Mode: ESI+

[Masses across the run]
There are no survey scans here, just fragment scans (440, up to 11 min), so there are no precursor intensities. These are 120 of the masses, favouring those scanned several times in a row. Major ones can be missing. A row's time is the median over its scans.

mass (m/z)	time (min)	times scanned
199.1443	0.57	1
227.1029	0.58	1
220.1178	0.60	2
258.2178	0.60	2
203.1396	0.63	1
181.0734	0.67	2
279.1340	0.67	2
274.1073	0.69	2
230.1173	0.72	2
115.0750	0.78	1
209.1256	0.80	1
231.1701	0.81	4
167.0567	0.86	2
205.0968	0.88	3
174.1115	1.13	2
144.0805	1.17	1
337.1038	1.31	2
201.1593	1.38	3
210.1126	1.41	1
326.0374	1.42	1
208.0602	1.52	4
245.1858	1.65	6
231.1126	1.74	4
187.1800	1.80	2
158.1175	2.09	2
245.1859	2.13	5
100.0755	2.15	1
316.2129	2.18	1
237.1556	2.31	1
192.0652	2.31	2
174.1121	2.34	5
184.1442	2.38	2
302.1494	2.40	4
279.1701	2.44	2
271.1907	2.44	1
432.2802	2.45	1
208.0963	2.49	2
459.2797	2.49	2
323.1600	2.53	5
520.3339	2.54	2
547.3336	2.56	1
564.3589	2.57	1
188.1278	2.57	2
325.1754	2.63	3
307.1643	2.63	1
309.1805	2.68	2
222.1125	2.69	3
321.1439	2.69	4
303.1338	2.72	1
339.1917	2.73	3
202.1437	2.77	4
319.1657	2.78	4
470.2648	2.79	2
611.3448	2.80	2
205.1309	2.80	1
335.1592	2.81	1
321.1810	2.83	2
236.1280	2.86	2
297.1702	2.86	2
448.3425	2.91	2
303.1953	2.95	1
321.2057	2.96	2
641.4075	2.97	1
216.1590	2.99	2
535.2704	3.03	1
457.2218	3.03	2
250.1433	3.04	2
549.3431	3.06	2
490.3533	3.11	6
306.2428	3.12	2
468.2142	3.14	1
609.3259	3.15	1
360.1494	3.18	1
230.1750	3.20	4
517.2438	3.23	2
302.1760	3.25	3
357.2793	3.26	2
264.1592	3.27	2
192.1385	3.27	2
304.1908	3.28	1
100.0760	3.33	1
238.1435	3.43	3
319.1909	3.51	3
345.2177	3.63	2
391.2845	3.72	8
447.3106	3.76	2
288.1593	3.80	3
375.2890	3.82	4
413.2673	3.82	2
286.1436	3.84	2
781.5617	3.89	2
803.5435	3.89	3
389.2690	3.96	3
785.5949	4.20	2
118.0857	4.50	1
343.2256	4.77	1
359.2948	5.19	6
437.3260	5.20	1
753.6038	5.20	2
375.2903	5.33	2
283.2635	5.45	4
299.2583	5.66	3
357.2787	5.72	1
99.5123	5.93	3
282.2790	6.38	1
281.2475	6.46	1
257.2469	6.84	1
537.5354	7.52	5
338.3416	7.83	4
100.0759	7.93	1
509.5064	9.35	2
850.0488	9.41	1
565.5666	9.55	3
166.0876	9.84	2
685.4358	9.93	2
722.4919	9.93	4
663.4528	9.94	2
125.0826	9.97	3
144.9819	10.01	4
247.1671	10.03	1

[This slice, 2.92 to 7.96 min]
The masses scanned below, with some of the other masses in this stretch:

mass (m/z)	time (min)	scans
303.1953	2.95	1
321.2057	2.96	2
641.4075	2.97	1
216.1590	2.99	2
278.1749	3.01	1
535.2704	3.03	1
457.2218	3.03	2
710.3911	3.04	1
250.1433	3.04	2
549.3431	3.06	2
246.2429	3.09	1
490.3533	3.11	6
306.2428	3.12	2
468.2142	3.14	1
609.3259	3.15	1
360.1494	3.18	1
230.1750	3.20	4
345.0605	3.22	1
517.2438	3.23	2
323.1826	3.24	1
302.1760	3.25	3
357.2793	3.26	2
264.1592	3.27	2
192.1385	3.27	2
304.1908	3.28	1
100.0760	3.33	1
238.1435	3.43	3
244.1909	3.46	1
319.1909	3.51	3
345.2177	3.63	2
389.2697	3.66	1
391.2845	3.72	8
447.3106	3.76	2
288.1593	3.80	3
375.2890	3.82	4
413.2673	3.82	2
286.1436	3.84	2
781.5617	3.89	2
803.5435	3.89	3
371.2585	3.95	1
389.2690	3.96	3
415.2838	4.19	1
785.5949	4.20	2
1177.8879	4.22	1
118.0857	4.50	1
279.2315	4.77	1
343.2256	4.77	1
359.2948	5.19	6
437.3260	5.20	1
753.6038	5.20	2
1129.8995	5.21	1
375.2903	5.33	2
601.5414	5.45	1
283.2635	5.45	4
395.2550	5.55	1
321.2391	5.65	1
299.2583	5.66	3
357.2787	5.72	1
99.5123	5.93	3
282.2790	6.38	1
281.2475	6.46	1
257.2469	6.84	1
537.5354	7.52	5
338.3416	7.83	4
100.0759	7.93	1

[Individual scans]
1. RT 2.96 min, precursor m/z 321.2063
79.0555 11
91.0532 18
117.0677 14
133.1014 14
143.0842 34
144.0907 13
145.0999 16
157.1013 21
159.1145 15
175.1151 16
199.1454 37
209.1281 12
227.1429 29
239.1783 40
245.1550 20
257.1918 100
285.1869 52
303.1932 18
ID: Ion formula C19H29O4+; adduct and structure open. A better scan would help confirm this.

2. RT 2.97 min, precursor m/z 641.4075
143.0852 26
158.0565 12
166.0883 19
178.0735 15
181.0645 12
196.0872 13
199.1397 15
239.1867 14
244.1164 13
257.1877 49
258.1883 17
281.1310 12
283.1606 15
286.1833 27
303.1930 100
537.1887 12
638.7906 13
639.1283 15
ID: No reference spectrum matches. No formula scored well. Fragments with one fitting formula: 143.0852 C11H11+.

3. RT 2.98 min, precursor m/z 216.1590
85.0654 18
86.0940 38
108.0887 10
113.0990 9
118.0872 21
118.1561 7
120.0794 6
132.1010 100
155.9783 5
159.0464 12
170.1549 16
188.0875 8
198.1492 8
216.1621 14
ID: Ion C11H22NO3+, likely [M+H]+ of C11H21NO3; structure open. Class: Carboxylic acids and derivatives. A better scan would help confirm this.

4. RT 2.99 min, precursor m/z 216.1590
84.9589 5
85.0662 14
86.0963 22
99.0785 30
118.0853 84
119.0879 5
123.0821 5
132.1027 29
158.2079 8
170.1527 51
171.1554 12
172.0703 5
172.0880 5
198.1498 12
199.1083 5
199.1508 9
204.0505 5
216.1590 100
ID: Ion C11H22NO3+, likely [M+H]+ of C11H21NO3; structure open. Class: Carboxylic acids and derivatives. A better scan would help confirm this.

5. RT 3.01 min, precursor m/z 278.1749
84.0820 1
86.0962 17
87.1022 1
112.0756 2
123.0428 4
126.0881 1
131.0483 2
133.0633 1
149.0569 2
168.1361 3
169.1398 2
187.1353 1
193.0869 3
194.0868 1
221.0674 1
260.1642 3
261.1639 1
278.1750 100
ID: Assigned product ions: 260.1642 C16H22NO2+, 193.0869 C11H13O3+, 123.0428 C7H7O2+, 86.0962 C5H12N+. [M+H]+ of C16H23NO3, probably O=C(CCCCc1ccc(O)c(O)c1)N1CCCCC1. Class: Piperidines.
Chance of each structure for C16H23NO3 [M+H]+:
O=C(CCCCc1ccc(O)c(O)c1)N1CCCCC1 0.76
something else 0.24

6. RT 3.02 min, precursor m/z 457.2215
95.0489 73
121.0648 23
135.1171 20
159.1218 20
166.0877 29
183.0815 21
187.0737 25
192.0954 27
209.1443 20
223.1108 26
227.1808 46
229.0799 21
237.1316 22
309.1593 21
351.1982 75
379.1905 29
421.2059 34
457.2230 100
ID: Assigned ions: 379.1905 C24H27O4+, 237.1316 C10H21O6+, 223.1108 C16H15O+, 135.1171 C10H15+, 121.0648 C8H9O+, 95.0489 C6H7O+. Ion formula probably C26H33O7+.

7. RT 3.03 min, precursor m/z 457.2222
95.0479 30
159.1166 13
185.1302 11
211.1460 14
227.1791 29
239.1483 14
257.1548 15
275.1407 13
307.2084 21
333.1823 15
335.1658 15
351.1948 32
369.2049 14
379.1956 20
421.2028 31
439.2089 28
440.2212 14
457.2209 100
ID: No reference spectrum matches. No formula scored well. Losses from the precursor: H2O to 439.2089. Fragments with one fitting formula: 159.1166 C12H15+.

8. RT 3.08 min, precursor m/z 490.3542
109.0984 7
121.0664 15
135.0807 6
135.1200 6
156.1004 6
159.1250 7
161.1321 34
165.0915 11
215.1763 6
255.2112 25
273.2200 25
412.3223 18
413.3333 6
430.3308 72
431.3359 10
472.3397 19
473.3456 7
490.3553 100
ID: Ion C29H48NO5+, likely [M+H]+ of C29H47NO5; structure open. Class: Steroids and steroid derivatives. A better scan would help confirm this.

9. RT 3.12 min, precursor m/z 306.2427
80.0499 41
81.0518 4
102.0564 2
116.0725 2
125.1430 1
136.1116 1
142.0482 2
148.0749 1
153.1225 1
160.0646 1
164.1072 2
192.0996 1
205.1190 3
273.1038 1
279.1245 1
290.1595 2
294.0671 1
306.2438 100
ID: Assigned ions: 164.1072 C10H14NO+, 80.0499 C5H6N+. Ion formula C19H32NO2+; adduct and structure open.

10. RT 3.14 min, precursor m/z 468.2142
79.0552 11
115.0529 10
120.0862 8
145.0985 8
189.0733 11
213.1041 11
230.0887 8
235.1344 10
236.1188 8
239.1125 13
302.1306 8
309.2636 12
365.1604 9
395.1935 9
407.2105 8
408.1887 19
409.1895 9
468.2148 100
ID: Ion formula probably C25H30N3O6+. A better scan would help confirm this.

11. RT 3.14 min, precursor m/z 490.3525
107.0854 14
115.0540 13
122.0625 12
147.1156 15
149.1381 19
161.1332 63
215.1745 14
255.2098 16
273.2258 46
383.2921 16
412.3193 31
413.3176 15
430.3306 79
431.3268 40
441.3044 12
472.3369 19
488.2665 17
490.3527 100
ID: Assigned product ions: 430.3306 C27H44NO3+, 412.3193 C27H42NO2+, 161.1332 C12H17+. Ion formula C29H48NO5+; adduct and structure open. Class: Steroids and steroid derivatives.
Chance of each structure for C29H47NO5 [M+H]+:
CC(=O)OC1CC2C3CCC4C(=O)C(O)CCC4(C)C3CCC2(C)C1C(C)C1NCC(C)CC1O 0.07
CC(=O)OC1CC(CO)CNC12OC1CC3C4CCC5CC(O)CCC5(C)C4CCC3(C)C1C2C (in silico) 0.03
something else 0.90

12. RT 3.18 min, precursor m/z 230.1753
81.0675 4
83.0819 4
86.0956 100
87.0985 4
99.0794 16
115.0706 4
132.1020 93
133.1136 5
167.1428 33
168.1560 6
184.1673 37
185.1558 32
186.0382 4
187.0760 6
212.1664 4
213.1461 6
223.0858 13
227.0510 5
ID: Ion C12H24NO3+, likely [M+H]+ of C12H23NO3; structure open. Class: Carboxylic acids and derivatives. A better scan would help confirm this.

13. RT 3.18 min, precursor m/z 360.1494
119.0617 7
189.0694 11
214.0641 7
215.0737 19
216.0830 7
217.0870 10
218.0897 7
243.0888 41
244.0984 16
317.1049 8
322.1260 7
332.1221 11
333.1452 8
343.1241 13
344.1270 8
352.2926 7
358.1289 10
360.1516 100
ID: Peaks explained: 343.1241 C25H15N2+, 189.0694 C15H9+. Ion formula probably C25H18N3+.

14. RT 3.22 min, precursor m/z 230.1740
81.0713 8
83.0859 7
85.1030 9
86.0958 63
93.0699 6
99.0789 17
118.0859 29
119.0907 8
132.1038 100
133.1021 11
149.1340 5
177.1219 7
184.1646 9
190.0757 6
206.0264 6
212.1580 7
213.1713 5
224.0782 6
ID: Ion C12H24NO3+, likely [M+H]+ of C12H23NO3; structure open.

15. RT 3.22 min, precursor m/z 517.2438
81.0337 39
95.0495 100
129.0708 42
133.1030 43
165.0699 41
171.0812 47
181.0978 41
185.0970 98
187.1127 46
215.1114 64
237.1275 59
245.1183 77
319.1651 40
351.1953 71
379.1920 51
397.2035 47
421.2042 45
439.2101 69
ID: Ion formula probably C28H37O9+.
Chance of each structure for C28H36O9 [M+H]+:
CC(=O)OC1CC(O)C23COC(O)C1(C)C2CC(O)C1(C)C2C(=O)CC(c4ccoc4)C2(C)CC(=O)C13 0.21
CC(=O)OC1CC(=O)OC(C)(C)C2CC(O)C3(C)C(CCC4(C)C(c5ccoc5)OC(=O)C5OC543)C12C 0.08
something else 0.71

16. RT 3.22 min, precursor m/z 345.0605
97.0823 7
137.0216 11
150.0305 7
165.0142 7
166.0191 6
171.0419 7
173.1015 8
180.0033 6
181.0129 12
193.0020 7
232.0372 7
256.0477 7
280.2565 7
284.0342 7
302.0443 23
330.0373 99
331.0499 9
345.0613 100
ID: Ion formula probably C17H13O8+.
Chance of each structure for C17H12O8 [M+H]+:
COc1cc2c(=O)oc3c(OC)c(O)cc4c(=O)oc(c1OC)c2c34 0.27
5,3',4'-Trihydroxy-3-methoxy-6,7-methylenedioxyflavone, COc1c(-c2ccc(O)c(O)c2)oc2cc3c(c(O)c2c1=O)OCO3 0.03
something else 0.70

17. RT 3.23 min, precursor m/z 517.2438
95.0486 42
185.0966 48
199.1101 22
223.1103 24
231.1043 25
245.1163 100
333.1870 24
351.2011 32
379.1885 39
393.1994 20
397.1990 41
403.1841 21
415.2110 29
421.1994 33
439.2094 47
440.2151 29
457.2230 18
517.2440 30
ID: Assigned ions: 439.2094 C26H31O6+, 397.1990 C24H29O5+, 379.1885 C24H27O4+, 245.1163 C15H17O3+, 185.0966 C13H13O+, 95.0486 C6H7O+. Ion C28H37O9+, likely [M+H]+ of C28H36O9; structure open.

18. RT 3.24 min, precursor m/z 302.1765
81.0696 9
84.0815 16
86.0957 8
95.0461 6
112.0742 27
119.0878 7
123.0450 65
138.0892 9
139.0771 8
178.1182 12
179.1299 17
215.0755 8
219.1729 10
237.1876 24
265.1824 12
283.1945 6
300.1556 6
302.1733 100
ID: Ion formula probably C18H24NO3+. A better scan would help confirm this.

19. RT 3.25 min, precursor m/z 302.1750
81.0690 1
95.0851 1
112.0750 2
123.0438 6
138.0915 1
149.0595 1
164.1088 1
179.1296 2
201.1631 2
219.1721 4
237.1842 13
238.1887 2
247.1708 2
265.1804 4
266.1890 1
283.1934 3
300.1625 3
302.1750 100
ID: Ion formula probably C18H24NO3+. A better scan would help confirm this.

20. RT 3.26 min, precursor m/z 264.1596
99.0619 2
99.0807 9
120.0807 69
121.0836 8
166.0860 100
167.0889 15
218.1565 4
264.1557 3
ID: Assigned ions: 166.0860 C9H12NO2+, 120.0807 C8H10N+, 99.0807 C6H11O+. Putatively Phe-C6:0 (C15H21NO3, [M+H]+): CCCCCC(=O)NC(Cc1ccccc1)C(=O)O

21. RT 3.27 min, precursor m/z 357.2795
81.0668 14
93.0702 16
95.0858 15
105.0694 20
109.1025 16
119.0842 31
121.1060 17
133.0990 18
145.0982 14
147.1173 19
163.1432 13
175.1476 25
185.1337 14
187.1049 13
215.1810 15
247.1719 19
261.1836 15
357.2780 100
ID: Ion formula C24H37O2+; adduct and structure open.

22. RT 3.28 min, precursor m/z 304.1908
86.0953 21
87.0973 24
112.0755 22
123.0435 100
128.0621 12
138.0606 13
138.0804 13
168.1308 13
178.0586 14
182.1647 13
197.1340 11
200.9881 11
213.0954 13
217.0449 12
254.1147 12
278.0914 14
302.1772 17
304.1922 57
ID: Fragments: 123.0435 C7H7O2+, 112.0755 C6H10NO+, 86.0953 C5H12N+. Ion formula C18H26NO3+; adduct and structure open.

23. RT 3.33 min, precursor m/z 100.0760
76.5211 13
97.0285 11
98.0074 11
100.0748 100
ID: Ion formula probably C5H10NO+.

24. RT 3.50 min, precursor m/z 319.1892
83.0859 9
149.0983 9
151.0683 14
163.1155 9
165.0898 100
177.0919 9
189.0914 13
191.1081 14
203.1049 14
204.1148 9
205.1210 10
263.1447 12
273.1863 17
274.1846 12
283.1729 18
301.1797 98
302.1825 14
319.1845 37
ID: Fragments: 301.1797 C19H25O3+, 165.0898 C10H13O2+. Ion formula C19H27O4+; adduct and structure open.

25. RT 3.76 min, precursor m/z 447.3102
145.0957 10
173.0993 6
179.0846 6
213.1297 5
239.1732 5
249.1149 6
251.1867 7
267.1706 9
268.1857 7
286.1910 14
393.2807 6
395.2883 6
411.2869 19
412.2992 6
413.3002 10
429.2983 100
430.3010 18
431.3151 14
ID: Peaks explained: 429.2983 C27H41O4+, 411.2869 C27H39O3+, 393.2807 C27H37O2+, 251.1867 C12H27O5+. Ion C27H43O5+, likely [M+H]+ of C27H42O5; structure open.
Chance of each structure for C27H42O5 [M+H]+:
CC(CCC(=O)O)C1CCC2(C)C3C(=O)CC4C(C)(C)C(O)CCC4(C)C3C(=O)CC12C 0.23
CC1CCC2(OC1)OC1CC3C4CCC5CC(O)CCC5(C)C4C(=O)C(O)C3(C)C1C2C 0.18
something else 0.59

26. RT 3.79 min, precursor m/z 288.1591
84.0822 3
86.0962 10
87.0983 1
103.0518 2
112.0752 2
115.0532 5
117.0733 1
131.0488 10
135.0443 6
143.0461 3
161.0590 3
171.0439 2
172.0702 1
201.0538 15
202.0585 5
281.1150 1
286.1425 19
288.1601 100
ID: Ion C17H22NO3+, likely [M+H]+ of C17H21NO3; structure open. Class: Benzodioxoles.
Chance of each structure for C17H21NO3 [M+H]+:
5-(1,3-benzodioxol-5-yl)-1-piperidin-1-ylpent-4-en-1-one, O=C(CCC=Cc1ccc2c(c1)OCO2)N1CCCCC1 (in silico) 0.15
something else 0.85

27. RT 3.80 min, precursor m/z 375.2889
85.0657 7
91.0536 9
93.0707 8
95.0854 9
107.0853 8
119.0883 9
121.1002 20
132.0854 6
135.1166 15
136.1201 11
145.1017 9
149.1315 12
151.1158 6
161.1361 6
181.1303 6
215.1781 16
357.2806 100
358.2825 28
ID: Fragments: 357.2806 C24H37O2+, 215.1781 C16H23+, 149.1315 C11H17+, 135.1166 C10H15+, 121.1002 C9H13+, 95.0854 C7H11+. Ion formula C24H39O3+; adduct and structure open. Class: Steroids and steroid derivatives.

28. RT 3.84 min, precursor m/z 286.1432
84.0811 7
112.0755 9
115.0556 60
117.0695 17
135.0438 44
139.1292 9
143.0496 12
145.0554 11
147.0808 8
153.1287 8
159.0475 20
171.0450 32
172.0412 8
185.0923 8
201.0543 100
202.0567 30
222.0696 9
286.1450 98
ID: Peaks explained: 201.0543 C12H9O3+, 171.0450 C11H7O2+, 135.0438 C8H7O2+. Ion formula C17H20NO3+; adduct and structure open. Class: Benzodioxoles.

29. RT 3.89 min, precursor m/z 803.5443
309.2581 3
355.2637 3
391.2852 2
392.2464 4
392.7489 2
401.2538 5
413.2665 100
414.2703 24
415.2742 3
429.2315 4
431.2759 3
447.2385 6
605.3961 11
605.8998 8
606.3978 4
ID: Ion formula C48H76NaO8+; adduct and structure open. Class: Steroids and steroid derivatives.

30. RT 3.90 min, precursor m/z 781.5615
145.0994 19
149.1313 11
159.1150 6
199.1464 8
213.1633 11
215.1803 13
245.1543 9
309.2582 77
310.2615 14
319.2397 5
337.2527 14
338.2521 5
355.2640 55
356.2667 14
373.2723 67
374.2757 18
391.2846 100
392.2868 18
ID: Ion formula C48H77O8+; adduct and structure open. Class: Steroids and steroid derivatives.

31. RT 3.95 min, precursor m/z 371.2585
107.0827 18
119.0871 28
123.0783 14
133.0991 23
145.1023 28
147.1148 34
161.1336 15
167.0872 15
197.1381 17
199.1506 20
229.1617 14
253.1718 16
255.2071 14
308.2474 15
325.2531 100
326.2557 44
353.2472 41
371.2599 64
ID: Ion formula C24H35O3+; adduct and structure open. Much of the strong signal is not assigned to this ion.

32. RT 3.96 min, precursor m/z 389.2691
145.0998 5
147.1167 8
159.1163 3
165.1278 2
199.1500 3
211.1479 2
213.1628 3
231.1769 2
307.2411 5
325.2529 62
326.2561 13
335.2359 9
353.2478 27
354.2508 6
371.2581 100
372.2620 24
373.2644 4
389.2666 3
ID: Tentatively 3,12-Diketocholanic acid, CC(CCC(=O)O)C1CCC2C3CCC4CC(=O)CCC4(C)C3CC(=O)C12C or a related isomer (C24H36O4, [M+H]+). Class: Steroids and steroid derivatives.
Chance of each structure for C24H36O4 [M+H]+:
3,12-Diketocholanic acid, CC(CCC(=O)O)C1CCC2C3CCC4CC(=O)CCC4(C)C3CC(=O)C12C 0.32
7,12-Dioxo-5beta-cholan-24-oic acid, CC(CCC(=O)O)C1CCC2C3C(=O)CC4CCCCC4(C)C3CC(=O)C12C 0.05
something else 0.63

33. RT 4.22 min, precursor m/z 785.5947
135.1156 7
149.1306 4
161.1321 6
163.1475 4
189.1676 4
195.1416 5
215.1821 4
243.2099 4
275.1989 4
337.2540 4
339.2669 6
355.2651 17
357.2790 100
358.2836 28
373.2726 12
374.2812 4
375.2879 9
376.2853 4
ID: Ion formula C48H81O8+; adduct and structure open. Class: Steroids and steroid derivatives.

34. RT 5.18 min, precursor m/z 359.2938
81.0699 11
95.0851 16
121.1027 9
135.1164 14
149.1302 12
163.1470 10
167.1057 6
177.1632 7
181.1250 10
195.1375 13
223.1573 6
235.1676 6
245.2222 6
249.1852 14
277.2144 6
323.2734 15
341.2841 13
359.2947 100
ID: Fragments: 341.2841 C24H37O+, 323.2734 C24H35+, 249.1852 C16H25O2+, 195.1375 C12H19O2+, 135.1164 C10H15+, 95.0851 C7H11+. Ion formula C24H39O2+; adduct and structure open. Class: Steroids and steroid derivatives.

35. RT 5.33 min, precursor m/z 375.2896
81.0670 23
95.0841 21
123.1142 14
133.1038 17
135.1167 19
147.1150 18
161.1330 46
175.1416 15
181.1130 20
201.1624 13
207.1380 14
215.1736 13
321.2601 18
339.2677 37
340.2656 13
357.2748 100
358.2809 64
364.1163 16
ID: Ion formula C24H39O3+; adduct and structure open.

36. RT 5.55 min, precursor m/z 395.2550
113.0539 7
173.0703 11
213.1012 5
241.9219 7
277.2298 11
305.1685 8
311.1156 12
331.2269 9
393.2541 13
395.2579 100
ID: Ion formula C24H36NaO3+; adduct and structure open. This ion alone may not settle the call.

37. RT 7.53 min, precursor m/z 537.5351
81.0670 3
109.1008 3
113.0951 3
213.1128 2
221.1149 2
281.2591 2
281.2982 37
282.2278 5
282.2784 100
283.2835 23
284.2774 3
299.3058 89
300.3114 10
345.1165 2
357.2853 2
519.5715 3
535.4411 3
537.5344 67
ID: Tentatively N-[2-(hexadecanoylamino)ethyl]hexadecanamide, CCCCCCCCCCCCCCCC(=O)NCCNC(=O)CCCCCCCCCCCCCCC or a related isomer (C34H68N2O2, [M+H]+). Class: Fatty Acyls. A better scan would help confirm this.

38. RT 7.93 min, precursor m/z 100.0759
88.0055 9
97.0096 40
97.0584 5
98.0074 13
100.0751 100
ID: Ion formula probably C5H10NO+. This ion alone may not settle the call.

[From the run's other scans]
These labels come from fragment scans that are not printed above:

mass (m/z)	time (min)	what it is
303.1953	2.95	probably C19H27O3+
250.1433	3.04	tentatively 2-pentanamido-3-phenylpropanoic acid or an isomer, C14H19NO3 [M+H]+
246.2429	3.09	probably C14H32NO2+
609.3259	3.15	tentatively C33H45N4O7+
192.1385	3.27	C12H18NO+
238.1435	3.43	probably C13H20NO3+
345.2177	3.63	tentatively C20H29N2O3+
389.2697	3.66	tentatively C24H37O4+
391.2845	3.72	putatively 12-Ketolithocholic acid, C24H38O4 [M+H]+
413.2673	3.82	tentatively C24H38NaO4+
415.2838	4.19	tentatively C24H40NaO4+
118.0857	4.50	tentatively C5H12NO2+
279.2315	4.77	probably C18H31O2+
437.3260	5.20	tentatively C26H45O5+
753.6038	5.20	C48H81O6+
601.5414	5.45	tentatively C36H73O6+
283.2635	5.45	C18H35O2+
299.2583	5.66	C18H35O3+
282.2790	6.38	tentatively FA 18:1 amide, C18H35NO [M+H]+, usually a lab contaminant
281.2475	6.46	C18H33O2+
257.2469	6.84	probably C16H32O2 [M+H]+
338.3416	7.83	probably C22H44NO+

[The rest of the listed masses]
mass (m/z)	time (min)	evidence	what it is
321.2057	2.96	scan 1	probably C19H29O4+
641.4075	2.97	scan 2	unknown
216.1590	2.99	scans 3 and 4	probably C11H21NO3 [M+H]+
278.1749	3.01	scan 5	likely O=C(CCCCc1ccc(O)c(O)c1)N1CCCCC1, C16H23NO3 [M+H]+
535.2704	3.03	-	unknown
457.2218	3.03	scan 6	tentatively C26H33O7+
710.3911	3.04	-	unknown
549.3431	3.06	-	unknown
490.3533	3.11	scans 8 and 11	probably C29H47NO5 [M+H]+
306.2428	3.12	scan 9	C19H32NO2+
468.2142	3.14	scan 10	tentatively C25H30N3O6+
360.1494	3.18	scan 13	tentatively C25H18N3+
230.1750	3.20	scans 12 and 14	probably C12H23NO3 [M+H]+
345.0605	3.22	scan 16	tentatively C17H13O8+
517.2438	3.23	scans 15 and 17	probably C28H36O9 [M+H]+
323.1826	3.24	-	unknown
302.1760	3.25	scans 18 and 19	tentatively C18H24NO3+
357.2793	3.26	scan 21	probably C24H37O2+
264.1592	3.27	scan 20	putatively Phe-C6:0, C15H21NO3 [M+H]+
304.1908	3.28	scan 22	probably C18H26NO3+
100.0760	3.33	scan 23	tentatively C5H10NO+
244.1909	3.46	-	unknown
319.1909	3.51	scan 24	C19H27O4+
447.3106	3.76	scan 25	probably C27H42O5 [M+H]+
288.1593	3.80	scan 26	probably C17H21NO3 [M+H]+
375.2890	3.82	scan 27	C24H39O3+
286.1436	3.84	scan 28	C17H20NO3+
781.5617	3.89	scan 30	C48H77O8+
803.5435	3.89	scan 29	C48H76NaO8+
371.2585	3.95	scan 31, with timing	probably [M+H-H2O]+ of the molecule that gives 389.2690 (tentatively 3,12-Diketocholanic acid or an isomer)
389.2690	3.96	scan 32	tentatively 3,12-Diketocholanic acid or an isomer, C24H36O4 [M+H]+
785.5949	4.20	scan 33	C48H81O8+
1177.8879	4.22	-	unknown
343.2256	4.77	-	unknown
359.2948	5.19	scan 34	C24H39O2+
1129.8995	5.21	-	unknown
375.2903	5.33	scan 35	probably C24H39O3+
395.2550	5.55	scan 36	probably C24H36NaO3+
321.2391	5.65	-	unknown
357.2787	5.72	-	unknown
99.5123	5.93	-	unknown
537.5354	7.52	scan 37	tentatively N-[2-(hexadecanoylamino)ethyl]hexadecanamide or an isomer, C34H68N2O2 [M+H]+, usually a lab contaminant
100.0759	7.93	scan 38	tentatively C5H10NO+

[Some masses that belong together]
- At 3.96 min, 2 masses probably come from one molecule, tentatively 3,12-Diketocholanic acid or an isomer (C24H36O4): 389.2690 [M+H]+ and 371.2585 [M+H-H2O]+.